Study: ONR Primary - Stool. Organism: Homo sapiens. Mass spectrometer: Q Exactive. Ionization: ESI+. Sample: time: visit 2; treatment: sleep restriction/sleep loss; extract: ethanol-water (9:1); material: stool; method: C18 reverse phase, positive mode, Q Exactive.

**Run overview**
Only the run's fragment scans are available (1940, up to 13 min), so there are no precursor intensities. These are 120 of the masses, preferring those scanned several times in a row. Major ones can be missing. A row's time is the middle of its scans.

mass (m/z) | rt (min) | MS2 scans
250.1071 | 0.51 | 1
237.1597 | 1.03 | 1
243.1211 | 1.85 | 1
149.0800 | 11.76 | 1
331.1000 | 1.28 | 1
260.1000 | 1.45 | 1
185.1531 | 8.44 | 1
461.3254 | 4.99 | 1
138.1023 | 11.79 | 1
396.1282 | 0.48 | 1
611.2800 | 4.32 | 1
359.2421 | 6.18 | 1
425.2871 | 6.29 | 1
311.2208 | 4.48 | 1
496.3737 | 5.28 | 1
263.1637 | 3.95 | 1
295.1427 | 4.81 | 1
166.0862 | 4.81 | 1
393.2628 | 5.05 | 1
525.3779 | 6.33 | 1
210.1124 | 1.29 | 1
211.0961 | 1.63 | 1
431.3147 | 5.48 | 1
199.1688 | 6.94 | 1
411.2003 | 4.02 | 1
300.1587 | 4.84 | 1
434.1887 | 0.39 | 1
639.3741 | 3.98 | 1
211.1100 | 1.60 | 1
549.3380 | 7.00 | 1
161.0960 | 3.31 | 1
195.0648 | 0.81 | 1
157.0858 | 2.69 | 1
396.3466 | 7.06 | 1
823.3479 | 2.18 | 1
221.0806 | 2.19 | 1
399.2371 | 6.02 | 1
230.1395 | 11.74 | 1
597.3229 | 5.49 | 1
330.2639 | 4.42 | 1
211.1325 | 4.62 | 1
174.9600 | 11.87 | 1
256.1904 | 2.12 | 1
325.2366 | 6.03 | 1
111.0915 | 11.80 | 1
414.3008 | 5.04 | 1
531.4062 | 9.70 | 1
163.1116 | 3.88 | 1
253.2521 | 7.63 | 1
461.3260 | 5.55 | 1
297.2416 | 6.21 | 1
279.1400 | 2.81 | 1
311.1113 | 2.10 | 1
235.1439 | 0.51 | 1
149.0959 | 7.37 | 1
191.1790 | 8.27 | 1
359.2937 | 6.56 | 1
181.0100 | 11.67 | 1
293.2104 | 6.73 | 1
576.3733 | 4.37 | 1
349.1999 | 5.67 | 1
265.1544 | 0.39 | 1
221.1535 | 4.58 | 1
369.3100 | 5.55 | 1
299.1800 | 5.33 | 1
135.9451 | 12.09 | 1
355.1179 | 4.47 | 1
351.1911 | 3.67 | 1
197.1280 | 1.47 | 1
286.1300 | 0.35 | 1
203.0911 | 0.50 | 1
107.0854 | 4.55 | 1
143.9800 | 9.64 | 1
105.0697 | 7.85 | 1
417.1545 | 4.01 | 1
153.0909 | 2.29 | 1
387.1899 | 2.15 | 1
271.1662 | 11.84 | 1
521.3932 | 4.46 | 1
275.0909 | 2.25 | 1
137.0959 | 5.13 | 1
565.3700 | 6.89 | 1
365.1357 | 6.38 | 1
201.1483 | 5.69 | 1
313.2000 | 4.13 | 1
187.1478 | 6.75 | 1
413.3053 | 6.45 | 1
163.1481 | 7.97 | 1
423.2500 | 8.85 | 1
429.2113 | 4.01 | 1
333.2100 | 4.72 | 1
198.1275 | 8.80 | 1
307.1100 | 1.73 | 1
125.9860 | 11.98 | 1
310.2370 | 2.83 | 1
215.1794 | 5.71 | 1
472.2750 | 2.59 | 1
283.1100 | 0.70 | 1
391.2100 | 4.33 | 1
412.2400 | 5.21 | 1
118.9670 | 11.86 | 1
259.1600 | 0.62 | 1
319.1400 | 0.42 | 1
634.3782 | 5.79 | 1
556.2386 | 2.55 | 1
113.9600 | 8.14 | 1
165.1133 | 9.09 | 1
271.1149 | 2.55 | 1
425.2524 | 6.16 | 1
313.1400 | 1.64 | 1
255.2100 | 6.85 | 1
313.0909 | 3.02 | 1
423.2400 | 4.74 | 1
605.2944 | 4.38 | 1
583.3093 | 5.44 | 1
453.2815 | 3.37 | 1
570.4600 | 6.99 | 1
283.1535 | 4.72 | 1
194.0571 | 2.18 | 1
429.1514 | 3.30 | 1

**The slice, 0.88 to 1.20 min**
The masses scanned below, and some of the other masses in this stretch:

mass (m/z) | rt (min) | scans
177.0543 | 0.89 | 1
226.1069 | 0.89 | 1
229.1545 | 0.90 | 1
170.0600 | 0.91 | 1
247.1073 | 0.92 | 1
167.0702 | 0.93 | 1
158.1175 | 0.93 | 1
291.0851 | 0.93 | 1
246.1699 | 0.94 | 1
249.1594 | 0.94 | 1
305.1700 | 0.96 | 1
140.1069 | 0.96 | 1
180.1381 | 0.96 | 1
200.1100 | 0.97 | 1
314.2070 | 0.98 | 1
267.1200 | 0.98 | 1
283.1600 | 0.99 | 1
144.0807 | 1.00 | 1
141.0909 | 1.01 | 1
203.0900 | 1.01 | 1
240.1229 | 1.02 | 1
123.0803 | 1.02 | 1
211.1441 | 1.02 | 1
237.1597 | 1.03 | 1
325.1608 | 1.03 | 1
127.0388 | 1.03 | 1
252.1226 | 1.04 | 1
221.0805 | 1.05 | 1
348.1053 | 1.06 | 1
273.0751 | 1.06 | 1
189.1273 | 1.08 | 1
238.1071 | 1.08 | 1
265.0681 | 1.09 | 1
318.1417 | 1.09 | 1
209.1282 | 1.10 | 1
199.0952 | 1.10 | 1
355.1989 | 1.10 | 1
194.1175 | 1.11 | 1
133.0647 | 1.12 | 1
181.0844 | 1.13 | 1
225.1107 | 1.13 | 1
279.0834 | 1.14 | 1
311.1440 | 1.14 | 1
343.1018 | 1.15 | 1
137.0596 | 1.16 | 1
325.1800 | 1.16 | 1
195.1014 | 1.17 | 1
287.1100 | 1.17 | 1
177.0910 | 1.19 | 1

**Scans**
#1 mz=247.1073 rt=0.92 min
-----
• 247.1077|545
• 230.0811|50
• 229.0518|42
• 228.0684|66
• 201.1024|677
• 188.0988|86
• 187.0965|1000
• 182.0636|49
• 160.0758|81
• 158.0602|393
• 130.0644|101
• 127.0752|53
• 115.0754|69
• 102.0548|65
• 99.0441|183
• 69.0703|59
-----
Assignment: C13H15N2O3+; most likely C13H14N2O3 as [M+H]+. No structure assigned. Estimated probability 0.78.
Peak formulas, by exact mass:
- 247.1077 C13H15N2O3+ precursor
- 230.0811 C13H12NO3+
- 201.1024 C12H13N2O+
- 160.0758 C10H10NO+
- 158.0602 C10H8NO+
- 130.0644 C9H8N+
- 127.0752 C7H11O2+
- 115.0754 C6H11O2+
- 102.0548 C4H8NO2+
- 99.0441 C5H7O2+
- 69.0703 C5H9+

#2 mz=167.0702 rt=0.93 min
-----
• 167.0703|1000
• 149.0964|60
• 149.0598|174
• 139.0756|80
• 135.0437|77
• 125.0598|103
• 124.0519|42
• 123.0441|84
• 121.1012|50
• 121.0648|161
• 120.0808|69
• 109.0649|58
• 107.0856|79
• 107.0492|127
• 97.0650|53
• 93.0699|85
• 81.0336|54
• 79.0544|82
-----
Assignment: Precursor ion composition C9H11O3+; no structure assigned.
Peak formulas, by exact mass:
- 167.0703 C9H11O3+ precursor
- 149.0598 C9H9O2+
- 139.0756 C8H11O2+
- 135.0437 C8H7O2+
- 125.0598 C7H9O2+
- 124.0519 C7H8O2+•
- 123.0441 C7H7O2+
- 121.0648 C8H9O+
- 109.0649 C7H9O+
- 107.0492 C7H7O+
- 97.0650 C6H9O+
- 93.0699 C7H9+
- 81.0336 C5H5O+
- 79.0544 C6H7+

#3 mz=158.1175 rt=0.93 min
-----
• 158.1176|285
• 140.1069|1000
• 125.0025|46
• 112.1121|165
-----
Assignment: Composition C8H16NO2+; not identified further. A better scan would help confirm this. Estimated probability 0.97.
Peak formulas, by exact mass:
- 158.1176 C8H16NO2+ precursor
- 140.1069 C8H14NO+
- 112.1121 C7H14N+

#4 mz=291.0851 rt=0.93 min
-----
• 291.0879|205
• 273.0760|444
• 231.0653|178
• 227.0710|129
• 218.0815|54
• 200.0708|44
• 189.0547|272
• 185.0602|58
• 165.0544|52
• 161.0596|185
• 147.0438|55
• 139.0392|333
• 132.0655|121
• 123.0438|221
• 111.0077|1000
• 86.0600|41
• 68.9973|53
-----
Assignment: C15H15O6+; most likely C15H14O6 as [M+H]+. No structure assigned. Estimated probability 0.88.
Peak formulas, by exact mass:
- 291.0879 C15H15O6+ precursor
- 273.0760 C15H13O5+
- 231.0653 C13H11O4+
- 227.0710 C14H11O3+
- 189.0547 C11H9O3+
- 185.0602 C12H9O2+
- 165.0544 C9H9O3+
- 161.0596 C10H9O2+
- 147.0438 C9H7O2+
- 139.0392 C7H7O3+
- 123.0438 C7H7O2+
- 111.0077 C5H3O3+
- 68.9973 C3HO2+

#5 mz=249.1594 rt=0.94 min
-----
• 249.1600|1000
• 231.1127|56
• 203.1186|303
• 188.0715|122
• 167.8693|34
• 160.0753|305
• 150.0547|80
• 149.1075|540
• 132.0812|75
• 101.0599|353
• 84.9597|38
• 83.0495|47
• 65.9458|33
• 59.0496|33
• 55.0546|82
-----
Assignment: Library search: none. Ranked ion formulas (unconfirmed): C14H21N2O2+, score 0.89. The first would be C14H20N2O2 as [M+H]+. Under C14H21N2O2+: peaks explained: 203.1186 C12H15N2O+, 160.0753 C10H10NO+, 150.0547 C8H8NO2+, 149.1075 C9H13N2+, 132.0812 C9H10N+, 101.0599 C5H9O2+, 83.0495 C5H7O+, 59.0496 C3H7O+, 55.0546 C4H7+. Losses from the precursor: C2H6O to 203.1186.

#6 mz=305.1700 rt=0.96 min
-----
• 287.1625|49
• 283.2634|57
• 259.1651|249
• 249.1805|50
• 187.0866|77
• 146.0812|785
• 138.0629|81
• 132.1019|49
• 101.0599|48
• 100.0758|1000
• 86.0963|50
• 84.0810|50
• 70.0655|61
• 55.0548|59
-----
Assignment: C13H25N2O6+; most likely C13H24N2O6 as [M+H]+. No structure assigned. Estimated probability 0.97. Class: Carboxylic acids and derivatives.
Peak formulas, by exact mass:
- 259.1651 C12H23N2O4+
- 249.1805 C11H25N2O4+
- 187.0866 C11H11N2O+
- 146.0812 C6H12NO3+
- 132.1019 C6H14NO2+
- 101.0599 C5H9O2+
- 100.0758 C5H10NO+
- 86.0963 C5H12N+
- 84.0810 C5H10N+
- 70.0655 C4H8N+
- 55.0548 C4H7+
Chance of each structure for C13H24N2O6 [M+H]+:
- 0.05 CCC(C)C(NC(=O)C(NC(C)C(=O)O)C(C)O)C(=O)O (in silico)
- 0.05 CCC(C)C(NC(=O)C(C)NC(C(=O)O)C(C)O)C(=O)O (in silico)
- 0.90 something else

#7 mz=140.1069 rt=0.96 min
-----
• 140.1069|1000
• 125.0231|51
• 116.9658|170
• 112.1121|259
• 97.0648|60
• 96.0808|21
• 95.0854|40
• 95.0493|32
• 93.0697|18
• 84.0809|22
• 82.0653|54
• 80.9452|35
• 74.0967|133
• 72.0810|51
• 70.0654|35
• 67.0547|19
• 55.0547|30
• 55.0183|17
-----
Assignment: Composition C8H14NO+; not identified further. Estimated probability 0.99.
Peak formulas, by exact mass:
- 140.1069 C8H14NO+ precursor
- 112.1121 C7H14N+
- 97.0648 C6H9O+
- 96.0808 C6H10N+
- 95.0854 C7H11+
- 95.0493 C6H7O+
- 93.0697 C7H9+
- 84.0809 C5H10N+
- 82.0653 C5H8N+
- 74.0967 C4H12N+
- 72.0810 C4H10N+
- 70.0654 C4H8N+
- 67.0547 C5H7+
- 55.0547 C4H7+
- 55.0183 C3H3O+

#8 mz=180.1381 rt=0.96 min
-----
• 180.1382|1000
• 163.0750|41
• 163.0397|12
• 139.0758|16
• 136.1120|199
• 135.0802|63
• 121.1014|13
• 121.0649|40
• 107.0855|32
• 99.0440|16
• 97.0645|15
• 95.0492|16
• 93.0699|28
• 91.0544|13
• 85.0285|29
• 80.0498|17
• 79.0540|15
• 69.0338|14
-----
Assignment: Composition C11H18NO+; not identified further. Estimated probability 0.99.
Peak formulas, by exact mass:
- 180.1382 C11H18NO+ precursor
- 136.1120 C9H14N+
- 135.0802 C9H11O+
- 121.0649 C8H9O+
- 107.0855 C8H11+
- 97.0645 C6H9O+
- 95.0492 C6H7O+
- 93.0699 C7H9+
- 91.0544 C7H7+
- 80.0498 C5H6N+
- 79.0540 C6H7+
- 69.0338 C4H5O+

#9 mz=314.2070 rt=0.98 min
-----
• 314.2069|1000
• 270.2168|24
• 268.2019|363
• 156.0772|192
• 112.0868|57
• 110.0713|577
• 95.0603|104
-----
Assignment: Composition C15H28N3O4+; not identified further. Estimated probability 0.99.
Peak formulas, by exact mass:
- 314.2069 C15H28N3O4+ precursor
- 270.2168 C14H28N3O2+
- 268.2019 C14H26N3O2+
- 156.0772 C6H10N3O2+
- 112.0868 C5H10N3+
- 110.0713 C5H8N3+
- 95.0603 C5H7N2+

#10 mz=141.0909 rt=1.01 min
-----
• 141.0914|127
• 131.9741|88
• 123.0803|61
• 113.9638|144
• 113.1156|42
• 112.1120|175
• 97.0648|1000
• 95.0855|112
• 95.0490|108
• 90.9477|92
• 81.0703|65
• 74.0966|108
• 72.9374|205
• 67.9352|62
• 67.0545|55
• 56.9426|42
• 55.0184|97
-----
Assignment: Composition C8H13O2+; not identified further. Estimated probability 1.00.
Peak formulas, by exact mass:
- 141.0914 C8H13O2+ precursor
- 123.0803 C8H11O+
- 97.0648 C6H9O+
- 95.0855 C7H11+
- 95.0490 C6H7O+
- 81.0703 C6H9+
- 67.0545 C5H7+
- 55.0184 C3H3O+
Chance of each structure for C8H12O2 [M+H]+:
- 0.23 ethenyl hex-2-enoate, C=COC(=O)C=CCCC
- 0.07 6-ethenoxyhex-1-en-3-one, C=COCCCC(=O)C=C
- 0.05 CCCC=CC(=O)CC=O (in silico)
- 0.04 5-oxooct-6-enal, CC=CC(=O)CCCC=O
- 0.04 ethenyl 4-methylpent-2-enoate, C=COC(=O)C=CC(C)C
- 0.57 something else

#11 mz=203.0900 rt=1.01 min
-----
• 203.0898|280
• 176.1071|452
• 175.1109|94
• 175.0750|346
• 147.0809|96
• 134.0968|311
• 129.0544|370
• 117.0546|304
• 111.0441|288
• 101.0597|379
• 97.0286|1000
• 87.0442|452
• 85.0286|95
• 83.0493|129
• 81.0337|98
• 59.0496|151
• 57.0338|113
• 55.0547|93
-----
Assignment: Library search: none. No confident formula. By mass alone: 129.0544 C6H9O3+, 117.0546 C5H9O3+, 111.0441 C6H7O2+, 101.0597 C5H9O2+, 97.0286 C5H5O2+, 87.0442 C4H7O2+, 85.0286 C4H5O2+, 83.0493 C5H7O+, 81.0337 C5H5O+, 59.0496 C3H7O+, 57.0338 C3H5O+, 55.0547 C4H7+.

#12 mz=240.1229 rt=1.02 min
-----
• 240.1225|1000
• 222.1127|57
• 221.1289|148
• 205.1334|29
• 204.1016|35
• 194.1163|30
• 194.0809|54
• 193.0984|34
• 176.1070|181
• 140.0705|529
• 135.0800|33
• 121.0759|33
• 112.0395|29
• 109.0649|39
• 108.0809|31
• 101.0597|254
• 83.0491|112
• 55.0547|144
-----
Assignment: Tentative composition C12H18NO4+. Estimated probability 0.64.
Peak formulas, by exact mass:
- 240.1225 C12H18NO4+ precursor
- 222.1127 C12H16NO3+
- 204.1016 C12H14NO2+
- 194.0809 C10H12NO3+
- 176.1070 C11H14NO+
- 140.0705 C7H10NO2+
- 135.0800 C9H11O+
- 112.0395 C5H6NO2+
- 109.0649 C7H9O+
- 108.0809 C7H10N+
- 101.0597 C5H9O2+
- 83.0491 C5H7O+
- 55.0547 C4H7+

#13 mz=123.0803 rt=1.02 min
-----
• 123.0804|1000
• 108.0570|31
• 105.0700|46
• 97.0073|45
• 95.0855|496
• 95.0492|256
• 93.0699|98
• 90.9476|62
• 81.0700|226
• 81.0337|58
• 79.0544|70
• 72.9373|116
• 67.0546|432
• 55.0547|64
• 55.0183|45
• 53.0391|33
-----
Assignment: Composition C8H11O+; not identified further. Estimated probability 1.00.
Peak formulas, by exact mass:
- 123.0804 C8H11O+ precursor
- 105.0700 C8H9+
- 95.0855 C7H11+
- 95.0492 C6H7O+
- 93.0699 C7H9+
- 81.0700 C6H9+
- 81.0337 C5H5O+
- 79.0544 C6H7+
- 67.0546 C5H7+
- 55.0547 C4H7+
- 55.0183 C3H3O+
- 53.0391 C4H5+

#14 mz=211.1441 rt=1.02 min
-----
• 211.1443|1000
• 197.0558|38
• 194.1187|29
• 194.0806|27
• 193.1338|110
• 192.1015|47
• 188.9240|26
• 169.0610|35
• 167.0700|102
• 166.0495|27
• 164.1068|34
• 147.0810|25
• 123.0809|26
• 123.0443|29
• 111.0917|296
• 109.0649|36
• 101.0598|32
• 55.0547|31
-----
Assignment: Tentative composition C11H19N2O2+. Estimated probability 0.84.
Peak formulas, by exact mass:
- 211.1443 C11H19N2O2+ precursor
- 193.1338 C11H17N2O+
- 164.1068 C10H14NO+
- 147.0810 C10H11O+
- 123.0809 C8H11O+
- 123.0443 C7H7O2+
- 111.0917 C6H11N2+
- 109.0649 C7H9O+
- 101.0598 C5H9O2+
- 55.0547 C4H7+

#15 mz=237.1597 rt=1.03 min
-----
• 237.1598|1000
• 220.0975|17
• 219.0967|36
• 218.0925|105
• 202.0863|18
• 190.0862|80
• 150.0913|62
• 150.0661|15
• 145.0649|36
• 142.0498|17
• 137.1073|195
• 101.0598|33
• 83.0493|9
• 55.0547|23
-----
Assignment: Tentative composition C13H21N2O2+. A better scan would help confirm this. Estimated probability 0.83.
Peak formulas, by exact mass:
- 237.1598 C13H21N2O2+ precursor
- 150.0913 C9H12NO+
- 145.0649 C10H9O+
- 137.1073 C8H13N2+
- 101.0598 C5H9O2+
- 83.0493 C5H7O+
- 55.0547 C4H7+

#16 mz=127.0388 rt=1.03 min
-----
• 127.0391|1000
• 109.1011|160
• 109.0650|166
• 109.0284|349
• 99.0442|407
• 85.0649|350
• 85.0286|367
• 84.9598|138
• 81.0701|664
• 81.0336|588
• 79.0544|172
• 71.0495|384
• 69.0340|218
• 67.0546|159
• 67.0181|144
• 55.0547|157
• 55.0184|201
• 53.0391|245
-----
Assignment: Composition C6H7O3+; not identified further. Estimated probability 0.99.
Peak formulas, by exact mass:
- 127.0391 C6H7O3+ precursor
- 109.0284 C6H5O2+
- 99.0442 C5H7O2+
- 85.0286 C4H5O2+
- 81.0336 C5H5O+
- 71.0495 C4H7O+
- 69.0340 C4H5O+
- 67.0181 C4H3O+
- 55.0547 C4H7+
- 55.0184 C3H3O+
- 53.0391 C4H5+

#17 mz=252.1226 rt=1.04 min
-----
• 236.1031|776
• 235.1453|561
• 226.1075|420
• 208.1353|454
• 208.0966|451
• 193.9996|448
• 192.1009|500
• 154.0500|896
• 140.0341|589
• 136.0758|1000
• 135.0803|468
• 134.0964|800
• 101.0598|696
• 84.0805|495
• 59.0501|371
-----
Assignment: C13H18NO4+; most likely C13H17NO4 as [M+H]+. No structure assigned. Estimated probability 0.94.
Peak formulas, by exact mass:
- 226.1075 C11H16NO4+
- 208.0966 C11H14NO3+
- 192.1009 C11H14NO2+
- 154.0500 C7H8NO3+
- 140.0341 C6H6NO3+
- 136.0758 C8H10NO+
- 135.0803 C9H11O+
- 134.0964 C9H12N+
- 101.0598 C5H9O2+
- 84.0805 C5H10N+
- 59.0501 C3H7O+
Chance of each structure for C13H17NO4 [M+H]+:
- 0.09 Tyr-C4:0, CCCC(=O)NC(Cc1ccc(O)cc1)C(=O)O
- 0.08 CCOC(=O)C(Cc1ccc(O)cc1)NC(C)=O
- 0.83 something else

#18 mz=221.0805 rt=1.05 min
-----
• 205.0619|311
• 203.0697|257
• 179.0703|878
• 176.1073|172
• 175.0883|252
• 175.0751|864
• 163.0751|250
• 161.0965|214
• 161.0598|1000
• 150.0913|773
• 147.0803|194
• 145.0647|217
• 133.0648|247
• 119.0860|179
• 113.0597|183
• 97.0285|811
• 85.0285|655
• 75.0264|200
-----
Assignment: Composition C12H13O4+; not identified further. Estimated probability 0.99.
Peak formulas, by exact mass:
- 203.0697 C12H11O3+
- 179.0703 C10H11O3+
- 175.0751 C11H11O2+
- 163.0751 C10H11O2+
- 161.0598 C10H9O2+
- 147.0803 C10H11O+
- 145.0647 C10H9O+
- 133.0648 C9H9O+
- 119.0860 C9H11+
- 113.0597 C6H9O2+
- 97.0285 C5H5O2+
- 85.0285 C4H5O2+

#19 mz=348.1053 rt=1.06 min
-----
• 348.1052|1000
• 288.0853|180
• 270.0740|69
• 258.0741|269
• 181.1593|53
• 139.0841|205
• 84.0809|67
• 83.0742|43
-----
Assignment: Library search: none. No confident formula. Losses from the precursor: C2H4O2 to 288.0853. By mass alone: 84.0809 C5H10N+. Often a marker: 84.0809 (lysine or pipecolate immonium); isomers are possible.

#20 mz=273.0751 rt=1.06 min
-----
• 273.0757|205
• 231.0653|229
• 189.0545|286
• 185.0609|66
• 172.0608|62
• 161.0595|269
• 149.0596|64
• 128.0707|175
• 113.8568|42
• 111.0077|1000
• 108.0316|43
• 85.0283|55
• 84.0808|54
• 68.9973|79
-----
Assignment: Composition C15H13O5+; not identified further. Estimated probability 0.98.
Peak formulas, by exact mass:
- 273.0757 C15H13O5+ precursor
- 231.0653 C13H11O4+
- 189.0545 C11H9O3+
- 161.0595 C10H9O2+
- 149.0596 C9H9O2+
- 111.0077 C5H3O3+
- 85.0283 C4H5O2+
- 68.9973 C3HO2+

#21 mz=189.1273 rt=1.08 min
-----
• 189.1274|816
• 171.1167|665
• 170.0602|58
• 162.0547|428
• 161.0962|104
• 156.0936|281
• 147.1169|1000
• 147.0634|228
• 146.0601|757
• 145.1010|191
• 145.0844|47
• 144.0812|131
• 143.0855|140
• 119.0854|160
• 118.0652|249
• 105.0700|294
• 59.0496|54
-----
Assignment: Composition C13H17O+; not identified further. A better scan would help confirm this. Estimated probability 0.98.
Peak formulas, by exact mass:
- 189.1274 C13H17O+ precursor
- 171.1167 C13H15+
- 161.0962 C11H13O+
- 156.0936 C12H12+•
- 147.1169 C11H15+
- 145.1010 C11H13+
- 143.0855 C11H11+
- 119.0854 C9H11+
- 105.0700 C8H9+
- 59.0496 C3H7O+

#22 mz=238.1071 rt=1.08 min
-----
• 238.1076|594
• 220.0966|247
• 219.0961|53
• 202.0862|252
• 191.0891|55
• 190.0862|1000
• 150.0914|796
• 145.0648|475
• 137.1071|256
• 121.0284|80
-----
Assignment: C12H16NO4+; most likely C12H15NO4 as [M+H]+. No structure assigned. Estimated probability 0.84.
Peak formulas, by exact mass:
- 238.1076 C12H16NO4+ precursor
- 220.0966 C12H14NO3+
- 202.0862 C12H12NO2+
- 190.0862 C11H12NO2+
- 150.0914 C9H12NO+
- 145.0648 C10H9O+
- 121.0284 C7H5O2+

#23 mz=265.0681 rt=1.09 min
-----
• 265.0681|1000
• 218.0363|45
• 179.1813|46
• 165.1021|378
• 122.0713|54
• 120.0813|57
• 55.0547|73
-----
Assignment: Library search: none. Ranked ion formulas (unconfirmed): C9H17N2O3S2+, score 0.09. By mass alone: 122.0713 C6H8N3+, 55.0547 C4H7+.

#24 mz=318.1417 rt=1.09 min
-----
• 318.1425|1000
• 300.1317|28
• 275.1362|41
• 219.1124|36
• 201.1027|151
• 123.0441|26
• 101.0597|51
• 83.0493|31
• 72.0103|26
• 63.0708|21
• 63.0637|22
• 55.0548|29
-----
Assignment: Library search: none. Ranked ion formulas (unconfirmed): C14H21N3NaO4+, score 0.30. Losses from the precursor: H2O to 300.1317, HNCO to 275.1362. By mass alone: 123.0441 C7H7O2+, 101.0597 C5H9O2+, 83.0493 C5H7O+.

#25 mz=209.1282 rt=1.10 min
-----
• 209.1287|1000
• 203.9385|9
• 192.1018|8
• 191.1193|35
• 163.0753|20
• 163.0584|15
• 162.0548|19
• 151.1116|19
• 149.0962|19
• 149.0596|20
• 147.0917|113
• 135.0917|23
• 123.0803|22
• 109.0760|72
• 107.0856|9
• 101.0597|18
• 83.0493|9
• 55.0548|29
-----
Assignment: Composition C11H17N2O2+; not identified further. Estimated probability 0.98.
Peak formulas, by exact mass:
- 209.1287 C11H17N2O2+ precursor
- 192.1018 C11H14NO2+
- 163.0753 C10H11O2+
- 151.1116 C10H15O+
- 149.0596 C9H9O2+
- 147.0917 C9H11N2+
- 135.0917 C8H11N2+
- 123.0803 C8H11O+
- 109.0760 C6H9N2+
- 107.0856 C8H11+
- 101.0597 C5H9O2+
- 83.0493 C5H7O+
- 55.0548 C4H7+

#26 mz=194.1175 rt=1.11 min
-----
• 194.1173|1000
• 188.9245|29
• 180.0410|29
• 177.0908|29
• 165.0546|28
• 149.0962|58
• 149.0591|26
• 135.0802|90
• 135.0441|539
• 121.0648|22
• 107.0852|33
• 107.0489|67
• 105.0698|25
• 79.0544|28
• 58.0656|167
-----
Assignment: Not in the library, but it fragments like Dimoxamine (CCC(N)Cc1cc(OC)c(C)cc1OC) offset by -30.0470 = -C2H6. That gives C11H15NO2 ([M+H]+). The link is tentative.
Peak formulas, by exact mass:
- 194.1173 C11H16NO2+ precursor
- 177.0908 C11H13O2+
- 135.0802 C9H11O+
- 135.0441 C8H7O2+
- 107.0852 C8H11+
- 107.0489 C7H7O+
- 105.0698 C8H9+
- 79.0544 C6H7+

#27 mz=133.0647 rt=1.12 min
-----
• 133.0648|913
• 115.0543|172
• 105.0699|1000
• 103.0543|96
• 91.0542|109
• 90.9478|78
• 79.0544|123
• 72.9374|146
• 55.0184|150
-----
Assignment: Composition C9H9O+; not identified further. Estimated probability 1.00.
Peak formulas, by exact mass:
- 133.0648 C9H9O+ precursor
- 115.0543 C9H7+
- 105.0699 C8H9+
- 103.0543 C8H7+
- 91.0542 C7H7+
- 79.0544 C6H7+
- 55.0184 C3H3O+

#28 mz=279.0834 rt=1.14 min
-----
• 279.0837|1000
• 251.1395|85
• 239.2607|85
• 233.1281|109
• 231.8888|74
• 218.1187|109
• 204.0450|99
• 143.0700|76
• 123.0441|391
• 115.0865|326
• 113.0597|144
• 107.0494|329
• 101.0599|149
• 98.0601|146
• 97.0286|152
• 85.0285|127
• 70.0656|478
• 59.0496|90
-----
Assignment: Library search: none. Ranked ion formulas (unconfirmed): C10H11N6O4+, score 0.28. By mass alone: 143.0700 C7H11O3+, 123.0441 C7H7O2+, 115.0865 C5H11N2O+, 113.0597 C6H9O2+, 107.0494 C7H7O+, 101.0599 C5H9O2+, 98.0601 C5H8NO+, 97.0286 C5H5O2+, 85.0285 C4H5O2+, 70.0656 C4H8N+, 59.0496 C3H7O+. Often a marker: 70.0656 (proline immonium); isomers are possible.

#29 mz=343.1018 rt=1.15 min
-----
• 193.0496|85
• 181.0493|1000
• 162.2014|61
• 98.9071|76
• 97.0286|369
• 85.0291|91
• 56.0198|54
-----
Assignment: Tentative composition C15H19O9+. A better scan would help confirm this. Estimated probability 0.74.
Peak formulas, by exact mass:
- 193.0496 C10H9O4+
- 181.0493 C9H9O4+
- 97.0286 C5H5O2+
- 85.0291 C4H5O2+

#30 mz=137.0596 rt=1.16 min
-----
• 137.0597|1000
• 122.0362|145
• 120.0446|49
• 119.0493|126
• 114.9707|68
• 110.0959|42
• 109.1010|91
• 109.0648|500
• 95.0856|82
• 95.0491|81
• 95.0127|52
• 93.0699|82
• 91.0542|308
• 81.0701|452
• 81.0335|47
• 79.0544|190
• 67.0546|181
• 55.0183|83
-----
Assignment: Composition C8H9O2+; not identified further. Estimated probability 1.00.
Peak formulas, by exact mass:
- 137.0597 C8H9O2+ precursor
- 122.0362 C7H6O2+•
- 119.0493 C8H7O+
- 109.0648 C7H9O+
- 95.0491 C6H7O+
- 95.0127 C5H3O2+
- 93.0699 C7H9+
- 91.0542 C7H7+
- 81.0701 C6H9+
- 81.0335 C5H5O+
- 79.0544 C6H7+
- 67.0546 C5H7+
- 55.0183 C3H3O+

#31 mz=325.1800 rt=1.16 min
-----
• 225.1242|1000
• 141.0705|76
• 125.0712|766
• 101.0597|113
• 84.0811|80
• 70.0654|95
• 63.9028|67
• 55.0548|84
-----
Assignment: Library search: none. No confident formula. By mass alone: 125.0712 C6H9N2O+, 101.0597 C5H9O2+, 84.0811 C5H10N+, 70.0654 C4H8N+.

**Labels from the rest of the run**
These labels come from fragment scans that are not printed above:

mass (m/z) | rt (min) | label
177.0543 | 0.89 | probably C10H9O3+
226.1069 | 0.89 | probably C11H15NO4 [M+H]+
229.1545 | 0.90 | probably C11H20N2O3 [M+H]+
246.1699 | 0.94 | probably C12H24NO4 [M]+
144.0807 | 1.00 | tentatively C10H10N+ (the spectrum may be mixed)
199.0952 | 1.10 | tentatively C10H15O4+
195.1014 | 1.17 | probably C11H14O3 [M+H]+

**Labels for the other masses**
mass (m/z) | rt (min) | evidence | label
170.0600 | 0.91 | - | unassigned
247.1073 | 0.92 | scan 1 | probably C13H14N2O3 [M+H]+
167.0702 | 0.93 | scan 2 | C9H11O3+
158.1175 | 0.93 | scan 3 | probably C8H16NO2+
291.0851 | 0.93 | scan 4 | probably C15H14O6 [M+H]+
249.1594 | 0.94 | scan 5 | unassigned
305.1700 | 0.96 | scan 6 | probably C13H24N2O6 [M+H]+
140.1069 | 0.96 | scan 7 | C8H14NO+
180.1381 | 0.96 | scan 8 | C11H18NO+
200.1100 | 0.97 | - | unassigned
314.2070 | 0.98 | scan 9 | C15H28N3O4+
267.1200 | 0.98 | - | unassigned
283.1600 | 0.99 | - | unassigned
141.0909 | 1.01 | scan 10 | C8H13O2+
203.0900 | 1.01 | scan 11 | unassigned
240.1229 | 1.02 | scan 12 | tentatively C12H18NO4+
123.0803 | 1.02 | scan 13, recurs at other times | C8H11O+ (perhaps background, or a peak's tail)
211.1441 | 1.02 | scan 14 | tentatively C11H19N2O2+
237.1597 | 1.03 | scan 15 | tentatively C13H21N2O2+
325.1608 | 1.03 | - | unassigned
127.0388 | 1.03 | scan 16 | C6H7O3+
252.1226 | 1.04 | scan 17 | probably C13H17NO4 [M+H]+
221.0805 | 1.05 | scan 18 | C12H13O4+
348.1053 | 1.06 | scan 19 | unassigned
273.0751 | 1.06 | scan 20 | C15H13O5+
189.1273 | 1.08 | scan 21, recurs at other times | probably C13H17O+ (perhaps background, or a peak's tail)
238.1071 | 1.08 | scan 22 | probably C12H15NO4 [M+H]+
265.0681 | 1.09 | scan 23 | unassigned
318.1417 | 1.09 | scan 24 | unassigned
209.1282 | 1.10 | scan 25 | C11H17N2O2+
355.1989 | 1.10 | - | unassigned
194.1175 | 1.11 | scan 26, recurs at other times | probably C11H15NO2 [M+H]+ (perhaps background, or a peak's tail)
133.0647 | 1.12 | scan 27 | C9H9O+
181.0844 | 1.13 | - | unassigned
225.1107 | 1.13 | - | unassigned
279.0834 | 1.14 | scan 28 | unassigned
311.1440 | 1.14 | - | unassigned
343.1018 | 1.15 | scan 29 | tentatively C15H19O9+
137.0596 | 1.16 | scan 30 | C8H9O2+
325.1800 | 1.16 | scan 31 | unassigned
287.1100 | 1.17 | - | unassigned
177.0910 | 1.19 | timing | probably [M+H-H2O]+ of the molecule that gives 195.1014 (C11H14O3)

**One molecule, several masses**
- At 1.17 min, 2 masses probably come from one molecule, C11H14O3: 195.1014 [M+H]+ and 177.0910 [M+H-H2O]+.